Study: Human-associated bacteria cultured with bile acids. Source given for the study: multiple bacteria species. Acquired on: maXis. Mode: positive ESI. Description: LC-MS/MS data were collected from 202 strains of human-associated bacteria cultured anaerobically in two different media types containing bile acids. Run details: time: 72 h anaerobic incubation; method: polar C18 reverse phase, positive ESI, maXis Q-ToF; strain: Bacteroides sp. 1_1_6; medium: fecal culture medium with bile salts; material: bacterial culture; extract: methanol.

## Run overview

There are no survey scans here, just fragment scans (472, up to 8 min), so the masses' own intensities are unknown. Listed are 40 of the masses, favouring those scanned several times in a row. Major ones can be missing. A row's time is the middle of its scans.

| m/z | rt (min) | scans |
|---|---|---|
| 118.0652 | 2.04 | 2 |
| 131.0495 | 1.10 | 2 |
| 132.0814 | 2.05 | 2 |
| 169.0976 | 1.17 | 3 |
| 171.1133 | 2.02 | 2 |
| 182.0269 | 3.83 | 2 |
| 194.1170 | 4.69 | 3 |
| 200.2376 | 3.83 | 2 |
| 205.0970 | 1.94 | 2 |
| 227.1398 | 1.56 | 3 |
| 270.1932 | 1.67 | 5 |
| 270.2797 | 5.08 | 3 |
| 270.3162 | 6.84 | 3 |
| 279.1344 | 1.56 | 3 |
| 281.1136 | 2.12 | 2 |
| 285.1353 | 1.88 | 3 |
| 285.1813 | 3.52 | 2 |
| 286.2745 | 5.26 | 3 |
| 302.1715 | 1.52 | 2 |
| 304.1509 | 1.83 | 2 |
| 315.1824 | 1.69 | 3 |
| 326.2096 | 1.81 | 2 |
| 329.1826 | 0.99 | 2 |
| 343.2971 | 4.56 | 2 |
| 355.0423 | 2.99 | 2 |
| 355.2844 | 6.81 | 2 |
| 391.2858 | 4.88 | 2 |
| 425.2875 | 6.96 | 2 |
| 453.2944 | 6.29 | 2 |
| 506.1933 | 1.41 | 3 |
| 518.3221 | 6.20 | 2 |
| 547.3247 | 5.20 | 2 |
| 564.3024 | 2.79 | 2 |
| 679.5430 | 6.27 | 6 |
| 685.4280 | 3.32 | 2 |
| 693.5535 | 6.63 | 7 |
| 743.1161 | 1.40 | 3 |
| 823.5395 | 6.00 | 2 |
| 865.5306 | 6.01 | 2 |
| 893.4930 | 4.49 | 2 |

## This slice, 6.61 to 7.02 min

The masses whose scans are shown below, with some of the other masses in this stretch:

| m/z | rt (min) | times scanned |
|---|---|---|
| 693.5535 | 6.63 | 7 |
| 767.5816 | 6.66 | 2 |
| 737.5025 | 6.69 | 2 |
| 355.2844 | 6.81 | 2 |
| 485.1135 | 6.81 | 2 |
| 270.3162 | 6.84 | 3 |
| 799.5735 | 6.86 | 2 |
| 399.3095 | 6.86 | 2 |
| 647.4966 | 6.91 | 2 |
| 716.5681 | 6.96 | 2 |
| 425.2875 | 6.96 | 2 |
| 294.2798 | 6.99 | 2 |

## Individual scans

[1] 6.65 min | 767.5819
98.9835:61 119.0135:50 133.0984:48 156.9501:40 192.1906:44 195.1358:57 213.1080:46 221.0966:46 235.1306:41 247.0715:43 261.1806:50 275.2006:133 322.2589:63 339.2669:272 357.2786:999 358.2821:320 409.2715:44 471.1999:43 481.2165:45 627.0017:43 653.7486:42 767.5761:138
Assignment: Likely formula C48H78O7 ([M+H]+, ion C48H79O7+). (p = 0.80). Likely class: Steroids and steroid derivatives.
Peak assignments: m/z 221.0966 C16H13O+ | m/z 275.2006 C18H27O2+ | m/z 339.2669 C24H35O+ | m/z 357.2786 C24H37O2+ | m/z 409.2715 C27H37O3+ | m/z 767.5761 C48H79O7+ (precursor)

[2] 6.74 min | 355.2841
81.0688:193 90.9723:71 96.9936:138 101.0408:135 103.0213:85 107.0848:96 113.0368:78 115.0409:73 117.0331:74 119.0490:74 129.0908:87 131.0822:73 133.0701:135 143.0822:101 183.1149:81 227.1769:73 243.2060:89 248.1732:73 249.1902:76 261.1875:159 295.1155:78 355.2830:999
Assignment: Best ion formula, uncertain: C21H39O4+.

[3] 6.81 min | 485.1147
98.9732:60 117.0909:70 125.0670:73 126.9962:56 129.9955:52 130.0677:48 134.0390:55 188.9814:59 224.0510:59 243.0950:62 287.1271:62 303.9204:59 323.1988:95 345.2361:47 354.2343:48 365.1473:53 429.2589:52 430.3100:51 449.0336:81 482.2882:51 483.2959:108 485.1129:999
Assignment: Best ion formula, uncertain: C23H21F3N2NaO3S+. Another ion of the same compound would help confirm this.

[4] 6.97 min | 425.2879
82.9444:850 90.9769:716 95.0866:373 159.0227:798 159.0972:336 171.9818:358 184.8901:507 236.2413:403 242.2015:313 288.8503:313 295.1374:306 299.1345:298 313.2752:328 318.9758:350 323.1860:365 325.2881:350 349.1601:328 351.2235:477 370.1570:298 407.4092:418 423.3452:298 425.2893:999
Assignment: Best ion formula, uncertain: C22H42NaO6+. A better scan would help confirm this. Much of the strong signal is not assigned to this ion.

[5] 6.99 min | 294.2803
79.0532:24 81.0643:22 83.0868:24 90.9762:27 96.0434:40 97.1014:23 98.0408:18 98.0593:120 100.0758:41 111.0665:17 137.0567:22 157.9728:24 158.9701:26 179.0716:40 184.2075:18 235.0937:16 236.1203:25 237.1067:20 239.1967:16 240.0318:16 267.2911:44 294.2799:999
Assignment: Best ion formula, uncertain: C19H36NO+. A better scan would help confirm this.

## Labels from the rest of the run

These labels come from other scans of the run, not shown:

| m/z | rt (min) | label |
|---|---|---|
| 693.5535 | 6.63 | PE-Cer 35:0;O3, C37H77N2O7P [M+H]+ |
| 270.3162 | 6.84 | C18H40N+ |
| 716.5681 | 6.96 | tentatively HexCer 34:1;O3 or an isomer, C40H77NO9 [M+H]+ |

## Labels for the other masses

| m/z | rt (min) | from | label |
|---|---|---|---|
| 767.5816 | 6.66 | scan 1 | probably C48H78O7 [M+H]+ |
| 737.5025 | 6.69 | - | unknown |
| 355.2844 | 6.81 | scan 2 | tentatively C21H39O4+ |
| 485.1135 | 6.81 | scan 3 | tentatively C23H21F3N2NaO3S+ |
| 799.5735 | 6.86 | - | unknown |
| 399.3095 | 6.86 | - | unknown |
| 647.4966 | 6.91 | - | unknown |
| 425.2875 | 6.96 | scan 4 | tentatively C22H42NaO6+ (the spectrum may be mixed) |
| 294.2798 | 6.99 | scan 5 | tentatively C19H36NO+ |